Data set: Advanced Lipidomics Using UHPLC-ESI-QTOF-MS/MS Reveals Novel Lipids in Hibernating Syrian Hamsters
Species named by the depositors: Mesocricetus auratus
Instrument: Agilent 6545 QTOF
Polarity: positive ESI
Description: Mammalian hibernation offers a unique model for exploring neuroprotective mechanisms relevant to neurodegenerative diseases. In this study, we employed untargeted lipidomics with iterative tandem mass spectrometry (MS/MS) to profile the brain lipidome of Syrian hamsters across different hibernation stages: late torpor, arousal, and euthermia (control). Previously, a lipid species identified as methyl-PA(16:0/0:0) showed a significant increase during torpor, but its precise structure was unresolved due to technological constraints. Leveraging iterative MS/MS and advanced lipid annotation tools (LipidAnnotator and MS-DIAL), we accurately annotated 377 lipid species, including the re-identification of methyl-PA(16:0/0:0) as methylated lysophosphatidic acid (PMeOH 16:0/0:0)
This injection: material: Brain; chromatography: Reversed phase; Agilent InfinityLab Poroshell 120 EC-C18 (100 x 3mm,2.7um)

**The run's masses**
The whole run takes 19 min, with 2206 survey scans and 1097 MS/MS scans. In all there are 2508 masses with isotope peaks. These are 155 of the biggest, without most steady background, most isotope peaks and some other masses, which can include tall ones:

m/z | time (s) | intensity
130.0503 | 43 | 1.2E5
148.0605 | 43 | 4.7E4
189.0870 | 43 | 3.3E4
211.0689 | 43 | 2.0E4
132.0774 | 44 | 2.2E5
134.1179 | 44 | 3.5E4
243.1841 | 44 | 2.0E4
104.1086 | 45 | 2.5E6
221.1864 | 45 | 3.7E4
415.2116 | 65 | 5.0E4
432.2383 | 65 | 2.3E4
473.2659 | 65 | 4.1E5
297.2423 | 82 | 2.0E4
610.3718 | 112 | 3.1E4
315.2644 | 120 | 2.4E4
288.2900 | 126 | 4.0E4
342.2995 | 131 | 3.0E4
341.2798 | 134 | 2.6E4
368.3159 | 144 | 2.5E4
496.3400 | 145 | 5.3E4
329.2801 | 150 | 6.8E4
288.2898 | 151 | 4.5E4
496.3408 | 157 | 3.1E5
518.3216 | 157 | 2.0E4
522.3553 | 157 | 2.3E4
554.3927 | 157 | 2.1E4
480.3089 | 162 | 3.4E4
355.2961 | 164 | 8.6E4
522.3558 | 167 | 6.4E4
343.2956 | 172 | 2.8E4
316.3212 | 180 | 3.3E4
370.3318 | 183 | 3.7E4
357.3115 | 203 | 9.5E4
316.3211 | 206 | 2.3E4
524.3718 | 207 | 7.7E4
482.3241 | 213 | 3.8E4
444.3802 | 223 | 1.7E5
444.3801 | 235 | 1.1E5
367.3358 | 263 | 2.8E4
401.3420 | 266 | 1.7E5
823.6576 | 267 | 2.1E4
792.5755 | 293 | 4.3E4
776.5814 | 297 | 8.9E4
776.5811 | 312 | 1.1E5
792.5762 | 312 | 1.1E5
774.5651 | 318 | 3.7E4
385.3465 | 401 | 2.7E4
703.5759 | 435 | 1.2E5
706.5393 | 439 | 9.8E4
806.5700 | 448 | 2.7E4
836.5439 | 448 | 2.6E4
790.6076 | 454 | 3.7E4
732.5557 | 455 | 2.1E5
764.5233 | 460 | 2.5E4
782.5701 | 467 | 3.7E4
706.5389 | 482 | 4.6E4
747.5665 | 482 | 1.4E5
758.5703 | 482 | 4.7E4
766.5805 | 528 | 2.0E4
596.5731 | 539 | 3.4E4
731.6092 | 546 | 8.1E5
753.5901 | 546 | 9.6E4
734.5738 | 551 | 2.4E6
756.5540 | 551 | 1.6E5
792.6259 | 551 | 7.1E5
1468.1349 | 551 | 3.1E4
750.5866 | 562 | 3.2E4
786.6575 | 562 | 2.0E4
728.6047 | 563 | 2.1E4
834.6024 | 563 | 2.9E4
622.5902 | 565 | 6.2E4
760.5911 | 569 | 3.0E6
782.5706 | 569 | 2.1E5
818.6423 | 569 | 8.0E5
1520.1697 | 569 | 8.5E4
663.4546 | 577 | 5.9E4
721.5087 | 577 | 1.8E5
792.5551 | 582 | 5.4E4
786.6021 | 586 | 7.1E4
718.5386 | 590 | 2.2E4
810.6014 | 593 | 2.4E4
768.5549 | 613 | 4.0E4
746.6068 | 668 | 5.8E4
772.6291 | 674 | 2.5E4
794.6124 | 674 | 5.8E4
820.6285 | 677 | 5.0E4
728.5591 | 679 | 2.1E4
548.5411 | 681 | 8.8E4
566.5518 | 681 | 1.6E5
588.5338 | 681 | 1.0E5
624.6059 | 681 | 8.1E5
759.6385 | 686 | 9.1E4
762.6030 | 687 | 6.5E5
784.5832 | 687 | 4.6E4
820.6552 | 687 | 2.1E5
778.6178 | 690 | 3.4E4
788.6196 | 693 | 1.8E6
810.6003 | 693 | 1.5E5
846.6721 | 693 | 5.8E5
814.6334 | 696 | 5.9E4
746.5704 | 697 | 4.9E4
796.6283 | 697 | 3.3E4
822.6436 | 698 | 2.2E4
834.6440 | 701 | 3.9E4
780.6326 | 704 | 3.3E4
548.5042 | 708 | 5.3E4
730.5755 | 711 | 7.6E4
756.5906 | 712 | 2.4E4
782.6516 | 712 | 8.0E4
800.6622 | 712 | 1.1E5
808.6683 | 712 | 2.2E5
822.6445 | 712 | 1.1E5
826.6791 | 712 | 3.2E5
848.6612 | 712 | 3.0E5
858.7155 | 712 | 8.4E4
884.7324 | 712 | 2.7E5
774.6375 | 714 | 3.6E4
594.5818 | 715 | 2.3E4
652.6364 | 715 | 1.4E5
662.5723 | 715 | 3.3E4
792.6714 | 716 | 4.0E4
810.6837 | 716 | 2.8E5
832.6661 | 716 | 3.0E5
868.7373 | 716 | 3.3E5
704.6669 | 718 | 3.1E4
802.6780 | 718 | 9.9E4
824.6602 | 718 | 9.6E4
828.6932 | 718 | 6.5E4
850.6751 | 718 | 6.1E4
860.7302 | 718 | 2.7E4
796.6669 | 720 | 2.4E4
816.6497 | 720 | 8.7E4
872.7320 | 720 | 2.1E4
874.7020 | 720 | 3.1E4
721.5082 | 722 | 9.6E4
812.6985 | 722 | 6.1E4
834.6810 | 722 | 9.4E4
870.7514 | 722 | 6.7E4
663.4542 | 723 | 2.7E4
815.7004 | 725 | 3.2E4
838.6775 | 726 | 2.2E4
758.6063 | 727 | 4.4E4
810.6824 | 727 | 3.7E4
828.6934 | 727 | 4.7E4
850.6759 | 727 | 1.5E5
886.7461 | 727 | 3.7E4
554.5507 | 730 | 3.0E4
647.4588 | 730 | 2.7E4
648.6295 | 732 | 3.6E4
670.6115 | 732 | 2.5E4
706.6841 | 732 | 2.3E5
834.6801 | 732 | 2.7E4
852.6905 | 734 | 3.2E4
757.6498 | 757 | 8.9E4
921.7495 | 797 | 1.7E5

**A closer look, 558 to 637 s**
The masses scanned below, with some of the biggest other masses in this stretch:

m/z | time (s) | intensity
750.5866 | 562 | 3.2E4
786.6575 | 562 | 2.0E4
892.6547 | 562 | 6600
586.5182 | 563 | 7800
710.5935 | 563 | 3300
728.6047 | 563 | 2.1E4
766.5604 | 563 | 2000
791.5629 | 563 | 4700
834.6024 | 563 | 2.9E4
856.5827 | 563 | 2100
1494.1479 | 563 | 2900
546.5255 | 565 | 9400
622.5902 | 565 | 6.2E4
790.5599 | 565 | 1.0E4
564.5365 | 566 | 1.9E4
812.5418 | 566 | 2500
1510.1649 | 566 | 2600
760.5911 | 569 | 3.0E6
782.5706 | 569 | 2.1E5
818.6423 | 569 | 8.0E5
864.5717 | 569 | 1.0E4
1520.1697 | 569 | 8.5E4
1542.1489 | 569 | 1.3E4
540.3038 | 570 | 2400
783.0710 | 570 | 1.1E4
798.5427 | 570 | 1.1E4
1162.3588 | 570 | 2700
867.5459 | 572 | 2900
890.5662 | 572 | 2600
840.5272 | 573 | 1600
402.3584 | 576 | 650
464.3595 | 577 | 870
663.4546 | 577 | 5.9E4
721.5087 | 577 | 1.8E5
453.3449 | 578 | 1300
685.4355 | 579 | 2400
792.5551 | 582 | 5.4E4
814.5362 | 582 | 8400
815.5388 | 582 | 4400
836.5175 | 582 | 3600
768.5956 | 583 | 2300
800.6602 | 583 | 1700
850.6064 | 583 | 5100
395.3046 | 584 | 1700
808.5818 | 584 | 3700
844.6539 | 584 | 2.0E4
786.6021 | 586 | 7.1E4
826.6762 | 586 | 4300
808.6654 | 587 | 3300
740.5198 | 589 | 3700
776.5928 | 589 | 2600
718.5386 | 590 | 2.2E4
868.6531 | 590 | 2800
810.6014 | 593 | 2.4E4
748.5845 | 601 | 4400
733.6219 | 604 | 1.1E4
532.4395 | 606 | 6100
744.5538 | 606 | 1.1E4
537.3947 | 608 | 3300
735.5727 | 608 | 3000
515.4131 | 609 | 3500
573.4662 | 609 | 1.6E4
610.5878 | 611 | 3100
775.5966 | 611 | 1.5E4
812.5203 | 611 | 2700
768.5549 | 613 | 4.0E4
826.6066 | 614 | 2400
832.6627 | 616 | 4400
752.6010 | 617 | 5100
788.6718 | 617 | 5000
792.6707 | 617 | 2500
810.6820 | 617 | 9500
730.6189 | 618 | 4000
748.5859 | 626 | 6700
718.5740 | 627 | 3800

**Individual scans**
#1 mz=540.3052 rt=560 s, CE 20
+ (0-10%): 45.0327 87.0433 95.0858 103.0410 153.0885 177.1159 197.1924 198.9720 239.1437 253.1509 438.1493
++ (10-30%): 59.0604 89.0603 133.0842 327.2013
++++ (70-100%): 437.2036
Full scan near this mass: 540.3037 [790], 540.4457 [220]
Ion formula probably C26H48NNaO7P+. This spectrum alone may not be enough to confirm it. (p = 0.72).
Peak assignments: 45.0327 C2H5O+; 87.0433 C4H7O2+; 437.2036 C21H35NaO6P+

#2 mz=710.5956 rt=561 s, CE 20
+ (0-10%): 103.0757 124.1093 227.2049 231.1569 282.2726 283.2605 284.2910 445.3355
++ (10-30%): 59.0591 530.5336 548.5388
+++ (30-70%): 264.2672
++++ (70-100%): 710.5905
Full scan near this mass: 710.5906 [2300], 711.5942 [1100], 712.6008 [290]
Probably HexCer 36:1;O2, C42H81NO8, as [M+H-H2O]+. (p = 0.74).
Peak assignments: 103.0757 C5H11O2+; 231.1569 C12H23O4+; 264.2672 C18H34N+; 283.2605 C18H35O2+; 284.2910 C18H38NO+; 530.5336 C36H68NO+; 548.5388 C36H70NO2+; 710.5905 C42H80NO7+ precursor

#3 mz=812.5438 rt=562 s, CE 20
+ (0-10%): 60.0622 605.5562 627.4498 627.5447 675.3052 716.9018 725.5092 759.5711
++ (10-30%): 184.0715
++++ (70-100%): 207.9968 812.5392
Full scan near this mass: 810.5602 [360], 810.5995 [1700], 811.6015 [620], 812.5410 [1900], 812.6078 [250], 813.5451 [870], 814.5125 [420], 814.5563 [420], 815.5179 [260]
Probably PS 38:4, C44H78NO10P, as [M+H]+. (p = 0.80).
Peak assignments: 184.0715 C5H15NO4P+; 605.5562 C39H73O4+; 627.5447 C38H76O4P+; 725.5092 C41H74O8P+ (C3H5NO2 lost); 812.5392 C44H79NO10P+ precursor

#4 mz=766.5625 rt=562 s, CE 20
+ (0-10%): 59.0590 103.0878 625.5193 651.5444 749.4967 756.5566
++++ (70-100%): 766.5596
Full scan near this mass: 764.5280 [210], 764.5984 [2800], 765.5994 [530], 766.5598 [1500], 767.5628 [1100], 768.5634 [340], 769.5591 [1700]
Small ions: 103.0878 C4H11N2O+, 59.0590 C2H7N2+. No formula scored well. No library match.

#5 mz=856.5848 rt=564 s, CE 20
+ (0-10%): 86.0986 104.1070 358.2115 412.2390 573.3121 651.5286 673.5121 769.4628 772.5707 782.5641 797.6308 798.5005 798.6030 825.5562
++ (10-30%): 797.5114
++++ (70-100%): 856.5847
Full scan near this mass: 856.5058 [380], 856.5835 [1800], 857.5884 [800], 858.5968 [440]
Precursor loses C3H9N to 797.5114. Small ions: 104.1070 C5H14NO+. Possible markers: 104.1070 (choline). No formula scored well. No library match.

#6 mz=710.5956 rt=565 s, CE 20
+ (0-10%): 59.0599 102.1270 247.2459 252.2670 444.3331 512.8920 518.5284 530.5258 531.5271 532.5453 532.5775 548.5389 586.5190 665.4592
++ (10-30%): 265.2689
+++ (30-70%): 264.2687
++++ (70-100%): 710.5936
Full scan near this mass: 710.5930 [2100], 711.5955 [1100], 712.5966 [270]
A weak lead: HexCer 36:1;O2, C42H81NO8, [M+H-H2O]+. (p = 0.51).
Peak assignments: 102.1270 C6H16N+; 252.2670 C17H34N+; 264.2687 C18H34N+; 444.3331 C24H46NO6+; 518.5284 C35H68NO+; 530.5258 C36H68NO+; 532.5453 C36H70NO+; 532.5775 C37H74N+; 548.5389 C36H70NO2+; 710.5936 C42H80NO7+ precursor

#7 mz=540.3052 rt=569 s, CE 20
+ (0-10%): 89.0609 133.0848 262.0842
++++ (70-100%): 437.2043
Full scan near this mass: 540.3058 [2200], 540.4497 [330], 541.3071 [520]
Ion formula probably C26H48NNaO7P+. This spectrum alone may not be enough to confirm it. (p = 0.55).
Peak assignments: 437.2043 C21H35NaO6P+

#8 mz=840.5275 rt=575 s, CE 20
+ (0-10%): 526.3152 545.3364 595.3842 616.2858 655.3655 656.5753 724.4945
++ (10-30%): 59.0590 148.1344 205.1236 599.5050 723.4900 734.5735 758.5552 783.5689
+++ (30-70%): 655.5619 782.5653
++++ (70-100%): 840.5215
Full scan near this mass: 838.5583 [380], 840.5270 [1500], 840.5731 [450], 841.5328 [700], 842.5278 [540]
Small ions: 148.1344 C7H18NO2+, 59.0590 C2H7N2+. No formula scored well. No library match.

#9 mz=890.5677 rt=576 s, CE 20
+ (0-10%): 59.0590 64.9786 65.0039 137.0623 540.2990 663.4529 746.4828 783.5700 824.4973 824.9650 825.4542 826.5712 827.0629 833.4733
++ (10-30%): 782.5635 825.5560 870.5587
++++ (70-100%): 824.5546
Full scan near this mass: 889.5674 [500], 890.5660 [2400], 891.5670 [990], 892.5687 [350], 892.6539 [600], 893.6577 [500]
Precursor loses HF to 870.5587. Small ions: 59.0590 C2H7N2+. No formula scored well. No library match.

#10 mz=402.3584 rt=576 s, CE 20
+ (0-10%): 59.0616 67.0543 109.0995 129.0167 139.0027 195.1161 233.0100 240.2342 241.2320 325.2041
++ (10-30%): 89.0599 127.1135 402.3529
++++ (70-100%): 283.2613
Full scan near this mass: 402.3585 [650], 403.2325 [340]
Ranked ion formulas (unconfirmed): C23H48NO4+, score 0.83. If C23H48NO4+: fragments: 283.2613 C18H35O2+, 240.2342 C15H30NO+, 127.1135 C8H15O+, 109.0995 C8H13+, 67.0543 C5H7+. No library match.

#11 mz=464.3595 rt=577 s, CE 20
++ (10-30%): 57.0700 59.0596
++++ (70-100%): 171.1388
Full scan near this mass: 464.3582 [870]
[M+NH4]+ of C24H46O7; probably Tetraethylene glycol di(2-ethylhexanoate), CCCCC(CC)C(=O)OCCOCCOCCOCCOC(=O)C(CC)CCCC or a near isomer. (p = 0.84).
Chance of each structure for C24H46O7 [M+NH4]+: 32% Tetraethylene glycol di(2-ethylhexanoate), CCCCC(CC)C(=O)OCCOCCOCCOCCOC(=O)C(CC)CCCC; 4% 2-[2-[2-(2-octanoyloxyethoxy)ethoxy]ethoxy]ethyl octanoate, CCCCCCCC(=O)OCCOCCOCCOCCOC(=O)CCCCCCC; 3% CC(C)CCCCC(=O)OCCOCCOCCOCCOC(=O)CCCCC(C)C; 3% CCCCCCCC(=O)OCCOCCOCCOCCOC(=O)C(CC)CCCC; 58% other
Peak assignments: 57.0700 C4H9+; 171.1388 C10H19O2+

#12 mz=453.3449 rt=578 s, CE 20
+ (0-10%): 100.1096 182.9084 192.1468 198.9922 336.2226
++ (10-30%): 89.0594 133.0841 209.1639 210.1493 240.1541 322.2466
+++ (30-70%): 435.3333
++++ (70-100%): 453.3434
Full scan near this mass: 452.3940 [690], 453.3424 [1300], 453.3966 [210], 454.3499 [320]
Ion formula probably C24H45N4O4+. This spectrum alone may not be enough to confirm it. (p = 0.63).
Peak assignments: 209.1639 C12H21N2O+; 210.1493 C12H20NO2+; 322.2466 C18H32N3O2+; 435.3333 C24H43N4O3+ (H2O lost); 453.3434 C24H45N4O4+ precursor

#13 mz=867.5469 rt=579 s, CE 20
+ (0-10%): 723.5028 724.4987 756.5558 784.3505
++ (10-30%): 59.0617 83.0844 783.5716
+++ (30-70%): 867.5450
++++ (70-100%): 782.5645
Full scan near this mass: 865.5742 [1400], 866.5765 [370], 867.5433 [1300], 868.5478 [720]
Small ions: 83.0844 C6H11+, 59.0617 C2H7N2+. No formula scored well. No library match.

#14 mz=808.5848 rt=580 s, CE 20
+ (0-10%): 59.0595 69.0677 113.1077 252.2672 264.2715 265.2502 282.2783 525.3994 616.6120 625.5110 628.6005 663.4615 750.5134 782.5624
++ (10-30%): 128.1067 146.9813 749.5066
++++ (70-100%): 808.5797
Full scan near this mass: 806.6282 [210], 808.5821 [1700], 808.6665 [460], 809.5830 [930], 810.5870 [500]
Precursor loses C3H9N to 749.5066. Small ions: 113.1077 C6H13N2+, 59.0595 C2H7N2+. No formula scored well. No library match.

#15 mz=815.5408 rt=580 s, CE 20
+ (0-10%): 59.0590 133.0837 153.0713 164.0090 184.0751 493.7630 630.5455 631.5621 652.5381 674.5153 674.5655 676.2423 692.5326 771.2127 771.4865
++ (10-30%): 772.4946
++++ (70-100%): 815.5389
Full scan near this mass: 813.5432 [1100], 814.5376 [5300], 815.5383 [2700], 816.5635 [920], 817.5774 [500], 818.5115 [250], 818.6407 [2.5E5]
Precursor loses C2H8NO4P to 674.5153. Small ions: 59.0590 C2H7N2+. No formula scored well. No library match.

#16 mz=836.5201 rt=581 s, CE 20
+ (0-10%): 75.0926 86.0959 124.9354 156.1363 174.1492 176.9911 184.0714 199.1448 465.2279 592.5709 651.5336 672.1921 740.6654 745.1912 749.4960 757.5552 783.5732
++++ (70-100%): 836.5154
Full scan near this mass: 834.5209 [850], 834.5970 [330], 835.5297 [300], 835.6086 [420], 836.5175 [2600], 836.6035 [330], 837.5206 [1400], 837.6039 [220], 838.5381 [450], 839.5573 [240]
Small ions: 86.0959 C5H12N+, 75.0926 C3H11N2+. No formula scored well. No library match.

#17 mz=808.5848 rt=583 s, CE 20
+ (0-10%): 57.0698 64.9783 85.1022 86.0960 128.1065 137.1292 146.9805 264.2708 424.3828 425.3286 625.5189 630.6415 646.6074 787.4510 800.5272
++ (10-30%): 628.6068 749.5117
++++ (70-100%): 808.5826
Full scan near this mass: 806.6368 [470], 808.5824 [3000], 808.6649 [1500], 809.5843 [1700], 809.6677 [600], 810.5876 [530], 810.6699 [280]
Ion formula probably C44H84NNaO8P+. (p = 0.57). Likely class: Glycerophospholipids.
Peak assignments: 57.0698 C4H9+; 85.1022 C6H13+; 86.0960 C5H12N+; 128.1065 C7H14NO+; 146.9805 C2H5NaO4P+; 264.2708 C18H34N+; 749.5117 C41H75NaO8P+ (C3H9N lost); 808.5826 C44H84NNaO8P+ precursor

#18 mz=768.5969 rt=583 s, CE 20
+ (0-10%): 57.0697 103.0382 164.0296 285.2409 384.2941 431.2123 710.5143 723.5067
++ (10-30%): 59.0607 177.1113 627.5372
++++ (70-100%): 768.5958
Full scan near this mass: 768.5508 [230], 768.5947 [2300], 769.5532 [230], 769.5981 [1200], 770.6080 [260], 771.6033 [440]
Small ions: 103.0382 C4H7O3+, 59.0607 C2H7N2+, 57.0697 C4H9+. No formula scored well. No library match.

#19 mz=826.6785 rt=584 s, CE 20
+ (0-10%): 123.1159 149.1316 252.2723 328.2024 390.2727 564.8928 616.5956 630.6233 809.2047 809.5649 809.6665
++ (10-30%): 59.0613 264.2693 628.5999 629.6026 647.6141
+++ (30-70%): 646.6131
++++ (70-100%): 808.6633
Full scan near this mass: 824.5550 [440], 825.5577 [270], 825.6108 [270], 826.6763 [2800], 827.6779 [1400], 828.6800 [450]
Likely formula C48H91NO9 ([M+H]+, ion C48H92NO9+). (p = 0.95).
Peak assignments: 264.2693 C18H34N+; 628.5999 C42H78NO2+; 646.6131 C42H80NO3+; 808.6633 C48H90NO8+ (H2O lost)

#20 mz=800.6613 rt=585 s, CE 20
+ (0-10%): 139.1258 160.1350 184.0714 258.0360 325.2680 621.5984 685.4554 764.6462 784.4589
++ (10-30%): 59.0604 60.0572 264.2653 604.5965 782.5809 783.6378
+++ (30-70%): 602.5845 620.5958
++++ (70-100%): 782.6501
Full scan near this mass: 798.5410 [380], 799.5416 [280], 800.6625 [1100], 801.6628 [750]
Likely formula C46H89NO9 ([M+H]+, ion C46H90NO9+). (p = 0.95). Likely class: Fatty Acyls.
Peak assignments: 264.2653 C18H34N+; 602.5845 C40H76NO2+; 604.5965 C40H78NO2+; 620.5958 C40H78NO3+; 782.6501 C46H88NO8+ (H2O lost); 783.6378 C46H87O9+ (NH3 lost)

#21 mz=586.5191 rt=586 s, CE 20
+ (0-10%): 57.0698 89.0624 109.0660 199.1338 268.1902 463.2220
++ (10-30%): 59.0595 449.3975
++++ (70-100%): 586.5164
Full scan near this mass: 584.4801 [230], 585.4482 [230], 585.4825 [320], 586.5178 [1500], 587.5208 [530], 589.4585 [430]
Small ions: 59.0595 C2H7N2+, 57.0698 C4H9+. No formula scored well. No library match.

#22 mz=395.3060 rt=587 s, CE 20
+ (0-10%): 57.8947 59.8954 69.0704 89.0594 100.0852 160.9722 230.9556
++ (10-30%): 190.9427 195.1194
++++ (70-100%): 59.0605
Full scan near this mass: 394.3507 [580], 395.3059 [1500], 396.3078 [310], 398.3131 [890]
Small ions: 89.0594 C4H9O2+, 59.0605 C2H7N2+. No formula scored well. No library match.

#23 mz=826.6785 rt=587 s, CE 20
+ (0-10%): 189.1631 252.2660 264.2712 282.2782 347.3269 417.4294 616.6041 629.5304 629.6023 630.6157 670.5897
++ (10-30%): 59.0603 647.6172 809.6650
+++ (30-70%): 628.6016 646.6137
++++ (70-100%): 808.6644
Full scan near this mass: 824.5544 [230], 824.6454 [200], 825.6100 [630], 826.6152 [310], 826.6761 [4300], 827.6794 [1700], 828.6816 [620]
Likely formula C48H91NO9 ([M+H]+, ion C48H92NO9+). (p = 0.95).
Peak assignments: 252.2660 C17H34N+; 264.2712 C18H34N+; 616.6041 C41H78NO2+; 628.6016 C42H78NO2+; 646.6137 C42H80NO3+; 808.6644 C48H90NO8+ (H2O lost)

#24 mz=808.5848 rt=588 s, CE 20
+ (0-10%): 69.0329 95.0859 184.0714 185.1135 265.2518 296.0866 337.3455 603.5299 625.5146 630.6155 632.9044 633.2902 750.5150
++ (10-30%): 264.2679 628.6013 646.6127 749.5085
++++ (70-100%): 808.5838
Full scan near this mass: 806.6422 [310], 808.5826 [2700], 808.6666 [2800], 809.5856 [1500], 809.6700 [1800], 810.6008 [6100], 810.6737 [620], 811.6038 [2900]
Precursor loses C3H9N to 749.5085. No formula scored well. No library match. The spectrum may be mixed.

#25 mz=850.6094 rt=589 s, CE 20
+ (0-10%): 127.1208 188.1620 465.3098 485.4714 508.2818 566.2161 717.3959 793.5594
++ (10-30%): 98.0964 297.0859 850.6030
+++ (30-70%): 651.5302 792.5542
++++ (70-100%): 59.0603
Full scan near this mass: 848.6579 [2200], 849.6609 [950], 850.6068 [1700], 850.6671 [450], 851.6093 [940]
Small ions: 98.0964 C6H12N+, 59.0603 C2H7N2+. No formula scored well. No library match.

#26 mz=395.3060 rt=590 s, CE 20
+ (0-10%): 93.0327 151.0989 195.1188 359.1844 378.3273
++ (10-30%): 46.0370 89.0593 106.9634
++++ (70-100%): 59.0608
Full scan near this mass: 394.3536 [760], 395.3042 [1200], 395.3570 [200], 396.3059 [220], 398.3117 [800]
Small ions: 89.0593 C4H9O2+, 59.0608 C2H7N2+. Possible markers: 89.0593 (polyethylene glycol unit). No formula scored well. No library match.

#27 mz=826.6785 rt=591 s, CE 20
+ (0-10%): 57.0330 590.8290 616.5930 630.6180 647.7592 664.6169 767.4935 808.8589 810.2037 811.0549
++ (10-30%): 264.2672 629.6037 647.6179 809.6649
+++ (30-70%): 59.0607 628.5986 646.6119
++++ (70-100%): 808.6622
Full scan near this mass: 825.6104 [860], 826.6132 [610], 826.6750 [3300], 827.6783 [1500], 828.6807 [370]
Likely formula C48H91NO9 ([M+H]+, ion C48H92NO9+). (p = 0.94).
Peak assignments: 264.2672 C18H34N+; 628.5986 C42H78NO2+; 630.6180 C42H80NO2+; 646.6119 C42H80NO3+; 808.6622 C48H90NO8+ (H2O lost)

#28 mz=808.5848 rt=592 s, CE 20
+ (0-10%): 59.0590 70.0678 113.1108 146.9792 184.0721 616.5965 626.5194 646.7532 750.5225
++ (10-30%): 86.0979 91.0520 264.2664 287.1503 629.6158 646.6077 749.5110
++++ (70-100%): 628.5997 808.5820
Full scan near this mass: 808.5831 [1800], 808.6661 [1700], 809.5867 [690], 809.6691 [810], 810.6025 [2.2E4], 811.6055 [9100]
Precursor loses C3H9N to 749.5110. Small ions: 86.0979 C5H12N+, 59.0590 C2H7N2+. No formula scored well. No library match.

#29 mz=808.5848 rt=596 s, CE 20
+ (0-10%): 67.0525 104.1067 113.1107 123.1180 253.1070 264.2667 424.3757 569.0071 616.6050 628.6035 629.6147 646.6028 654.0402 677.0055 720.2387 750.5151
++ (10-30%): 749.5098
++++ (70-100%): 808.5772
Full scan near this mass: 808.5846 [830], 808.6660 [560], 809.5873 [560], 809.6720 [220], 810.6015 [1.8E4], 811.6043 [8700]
Precursor loses C3H9N to 749.5098. Small ions: 123.1180 C9H15+, 104.1067 C5H14NO+. Possible markers: 104.1067 (choline). No formula scored well. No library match.

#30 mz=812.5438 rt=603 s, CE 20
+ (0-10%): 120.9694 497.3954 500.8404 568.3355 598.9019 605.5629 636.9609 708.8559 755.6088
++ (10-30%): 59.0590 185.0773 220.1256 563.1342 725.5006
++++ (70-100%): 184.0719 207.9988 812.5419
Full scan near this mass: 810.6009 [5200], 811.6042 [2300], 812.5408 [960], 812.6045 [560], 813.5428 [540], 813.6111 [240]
Ion formula probably C44H79NO10P+. (p = 0.68).
Peak assignments: 120.9694 C2H2O4P+; 184.0719 C5H15NO4P+; 207.9988 C5H7NO6P+; 568.3355 C30H51NO7P+; 605.5629 C43H73O+; 812.5419 C44H79NO10P+ precursor

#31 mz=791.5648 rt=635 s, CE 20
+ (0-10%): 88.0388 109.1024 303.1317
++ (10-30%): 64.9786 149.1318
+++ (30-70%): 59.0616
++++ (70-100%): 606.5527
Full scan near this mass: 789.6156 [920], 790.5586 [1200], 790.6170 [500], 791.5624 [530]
Small ions: 109.1024 C8H13+, 88.0388 C3H6NO2+, 59.0616 C2H7N2+. No formula scored well. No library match.

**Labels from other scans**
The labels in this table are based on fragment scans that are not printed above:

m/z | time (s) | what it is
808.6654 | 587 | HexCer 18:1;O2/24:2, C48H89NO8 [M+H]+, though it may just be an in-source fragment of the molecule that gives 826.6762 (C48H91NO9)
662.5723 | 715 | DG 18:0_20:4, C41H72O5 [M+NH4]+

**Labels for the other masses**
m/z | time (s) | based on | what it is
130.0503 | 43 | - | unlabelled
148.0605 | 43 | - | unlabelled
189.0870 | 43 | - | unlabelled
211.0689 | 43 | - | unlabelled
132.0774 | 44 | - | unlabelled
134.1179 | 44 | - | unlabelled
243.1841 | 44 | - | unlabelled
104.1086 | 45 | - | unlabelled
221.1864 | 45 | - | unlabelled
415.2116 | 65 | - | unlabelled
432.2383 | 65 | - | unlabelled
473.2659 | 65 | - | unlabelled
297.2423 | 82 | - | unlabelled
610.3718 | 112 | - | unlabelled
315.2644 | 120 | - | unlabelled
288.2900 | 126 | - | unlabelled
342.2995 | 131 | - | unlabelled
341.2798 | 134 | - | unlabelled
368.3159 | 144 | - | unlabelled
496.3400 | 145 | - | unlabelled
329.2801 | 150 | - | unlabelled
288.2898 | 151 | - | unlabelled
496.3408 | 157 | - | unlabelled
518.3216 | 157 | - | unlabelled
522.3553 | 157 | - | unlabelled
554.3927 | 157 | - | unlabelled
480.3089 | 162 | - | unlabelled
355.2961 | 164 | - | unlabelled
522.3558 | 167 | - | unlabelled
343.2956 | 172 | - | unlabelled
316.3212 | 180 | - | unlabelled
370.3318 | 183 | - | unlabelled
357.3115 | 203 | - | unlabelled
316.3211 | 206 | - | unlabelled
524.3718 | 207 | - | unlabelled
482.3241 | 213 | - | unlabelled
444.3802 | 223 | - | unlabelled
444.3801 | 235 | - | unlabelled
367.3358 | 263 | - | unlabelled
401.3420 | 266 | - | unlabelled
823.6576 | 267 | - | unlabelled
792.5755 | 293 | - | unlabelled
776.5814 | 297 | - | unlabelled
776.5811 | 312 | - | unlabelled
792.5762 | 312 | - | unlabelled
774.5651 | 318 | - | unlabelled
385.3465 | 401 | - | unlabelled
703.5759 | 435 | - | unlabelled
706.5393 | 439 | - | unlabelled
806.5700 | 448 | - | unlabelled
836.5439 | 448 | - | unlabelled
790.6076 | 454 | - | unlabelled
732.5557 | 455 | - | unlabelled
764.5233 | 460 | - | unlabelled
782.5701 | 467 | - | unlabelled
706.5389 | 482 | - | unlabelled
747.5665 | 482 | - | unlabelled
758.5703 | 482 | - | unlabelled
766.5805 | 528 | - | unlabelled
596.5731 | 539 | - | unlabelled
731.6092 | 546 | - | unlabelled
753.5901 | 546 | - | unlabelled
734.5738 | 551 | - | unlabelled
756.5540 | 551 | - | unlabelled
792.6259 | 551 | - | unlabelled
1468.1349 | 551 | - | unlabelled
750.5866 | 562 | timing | probably [M+Na]+ of the molecule that gives 710.5935 (likely HexCer 36:1;O2)
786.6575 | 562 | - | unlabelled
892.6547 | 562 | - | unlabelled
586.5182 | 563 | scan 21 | unlabelled
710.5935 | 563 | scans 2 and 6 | likely HexCer 36:1;O2, C42H81NO8 [M+H-H2O]+
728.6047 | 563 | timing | probably [M+H]+ of the molecule that gives 710.5935 (likely HexCer 36:1;O2)
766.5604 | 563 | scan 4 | unlabelled
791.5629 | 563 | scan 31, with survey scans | probably an isotope peak of 790.5599
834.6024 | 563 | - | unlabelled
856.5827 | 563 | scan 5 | unlabelled
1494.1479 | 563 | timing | probably [2M+K]+ of the molecule that gives 710.5935 (likely HexCer 36:1;O2)
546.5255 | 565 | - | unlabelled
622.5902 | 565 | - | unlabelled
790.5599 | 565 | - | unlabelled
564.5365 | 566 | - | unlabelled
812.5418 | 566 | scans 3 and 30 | likely PS 38:4, C44H78NO10P [M+H]+
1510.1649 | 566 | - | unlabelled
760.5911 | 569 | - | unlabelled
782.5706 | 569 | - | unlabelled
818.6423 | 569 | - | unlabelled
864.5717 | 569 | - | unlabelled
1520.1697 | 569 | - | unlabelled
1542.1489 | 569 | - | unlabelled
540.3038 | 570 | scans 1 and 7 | tentatively C26H48NNaO7P+
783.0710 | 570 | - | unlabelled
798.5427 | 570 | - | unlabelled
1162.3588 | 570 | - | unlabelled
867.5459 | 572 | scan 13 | unlabelled
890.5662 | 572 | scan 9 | unlabelled
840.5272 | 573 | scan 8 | unlabelled
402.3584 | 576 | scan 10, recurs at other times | unlabelled (perhaps background, or a peak's tail)
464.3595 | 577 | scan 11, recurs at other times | likely Tetraethylene glycol di(2-ethylhexanoate) or an isomer, C24H46O7 [M+NH4]+, usually a lab contaminant (perhaps background, or a peak's tail)
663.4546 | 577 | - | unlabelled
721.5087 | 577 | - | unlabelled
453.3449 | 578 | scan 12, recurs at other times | tentatively C24H45N4O4+ (perhaps background, or a peak's tail)
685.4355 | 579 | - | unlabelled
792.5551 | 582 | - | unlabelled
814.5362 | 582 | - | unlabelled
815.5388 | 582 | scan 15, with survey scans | probably an isotope peak of 814.5362
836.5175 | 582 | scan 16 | unlabelled
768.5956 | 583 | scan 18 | unlabelled
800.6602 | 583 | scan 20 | probably C46H89NO9 [M+H]+
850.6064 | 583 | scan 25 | unlabelled
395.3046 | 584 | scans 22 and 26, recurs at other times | unlabelled (perhaps background, or a peak's tail)
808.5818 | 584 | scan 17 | tentatively C44H84NNaO8P+
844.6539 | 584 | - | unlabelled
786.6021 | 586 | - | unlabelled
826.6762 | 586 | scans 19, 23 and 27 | probably C48H91NO9 [M+H]+
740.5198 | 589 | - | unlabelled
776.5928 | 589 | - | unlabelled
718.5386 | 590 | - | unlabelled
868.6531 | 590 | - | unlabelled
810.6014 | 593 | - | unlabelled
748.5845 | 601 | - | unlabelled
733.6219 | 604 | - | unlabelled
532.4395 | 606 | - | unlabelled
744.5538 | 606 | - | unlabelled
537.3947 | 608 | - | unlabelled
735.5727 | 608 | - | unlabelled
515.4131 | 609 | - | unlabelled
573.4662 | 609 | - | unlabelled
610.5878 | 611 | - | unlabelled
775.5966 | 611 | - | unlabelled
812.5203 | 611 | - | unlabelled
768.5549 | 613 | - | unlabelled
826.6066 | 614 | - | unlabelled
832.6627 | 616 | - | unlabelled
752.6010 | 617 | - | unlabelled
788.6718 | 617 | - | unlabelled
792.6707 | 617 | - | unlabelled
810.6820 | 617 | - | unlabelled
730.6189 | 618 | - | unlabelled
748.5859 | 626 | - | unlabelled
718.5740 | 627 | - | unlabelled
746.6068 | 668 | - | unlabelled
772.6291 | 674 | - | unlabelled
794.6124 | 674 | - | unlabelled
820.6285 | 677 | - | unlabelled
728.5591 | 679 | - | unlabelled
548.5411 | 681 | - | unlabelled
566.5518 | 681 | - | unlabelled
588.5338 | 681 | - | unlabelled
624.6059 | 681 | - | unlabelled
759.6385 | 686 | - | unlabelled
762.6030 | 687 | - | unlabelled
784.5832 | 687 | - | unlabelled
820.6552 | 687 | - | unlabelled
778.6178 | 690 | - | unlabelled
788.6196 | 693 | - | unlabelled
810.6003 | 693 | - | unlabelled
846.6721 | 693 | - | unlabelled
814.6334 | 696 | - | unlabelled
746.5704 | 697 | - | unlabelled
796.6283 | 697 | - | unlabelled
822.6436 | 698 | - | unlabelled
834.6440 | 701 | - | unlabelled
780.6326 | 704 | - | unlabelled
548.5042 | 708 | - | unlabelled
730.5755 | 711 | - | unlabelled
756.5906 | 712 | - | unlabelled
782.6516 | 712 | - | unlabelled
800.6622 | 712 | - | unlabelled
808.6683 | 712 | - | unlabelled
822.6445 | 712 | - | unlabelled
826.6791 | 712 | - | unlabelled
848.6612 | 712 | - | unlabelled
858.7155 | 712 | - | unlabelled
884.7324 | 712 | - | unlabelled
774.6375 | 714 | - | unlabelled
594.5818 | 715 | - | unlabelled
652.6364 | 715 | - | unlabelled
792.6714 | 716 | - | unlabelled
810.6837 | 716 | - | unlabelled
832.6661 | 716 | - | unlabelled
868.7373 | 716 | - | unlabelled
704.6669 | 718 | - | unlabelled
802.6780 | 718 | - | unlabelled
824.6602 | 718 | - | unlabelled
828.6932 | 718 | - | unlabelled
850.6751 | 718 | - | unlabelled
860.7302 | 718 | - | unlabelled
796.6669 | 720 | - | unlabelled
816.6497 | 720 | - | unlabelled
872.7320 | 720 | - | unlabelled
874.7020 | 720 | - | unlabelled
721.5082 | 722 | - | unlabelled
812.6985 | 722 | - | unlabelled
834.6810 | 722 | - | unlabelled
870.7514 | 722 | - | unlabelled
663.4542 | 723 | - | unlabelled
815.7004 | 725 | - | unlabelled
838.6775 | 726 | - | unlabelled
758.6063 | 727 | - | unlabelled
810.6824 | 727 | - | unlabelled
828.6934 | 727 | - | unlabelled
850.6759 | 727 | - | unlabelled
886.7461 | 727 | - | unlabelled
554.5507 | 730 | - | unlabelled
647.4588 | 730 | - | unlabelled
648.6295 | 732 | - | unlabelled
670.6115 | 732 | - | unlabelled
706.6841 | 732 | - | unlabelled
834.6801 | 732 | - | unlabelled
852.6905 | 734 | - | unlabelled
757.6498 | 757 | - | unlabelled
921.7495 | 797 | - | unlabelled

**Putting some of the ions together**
- At 563 s, 4 masses probably come from one molecule, likely HexCer 36:1;O2 (C42H81NO8): 710.5935 [M+H-H2O]+, 728.6047 [M+H]+, 750.5866 [M+Na]+ and 1494.1479 [2M+K]+.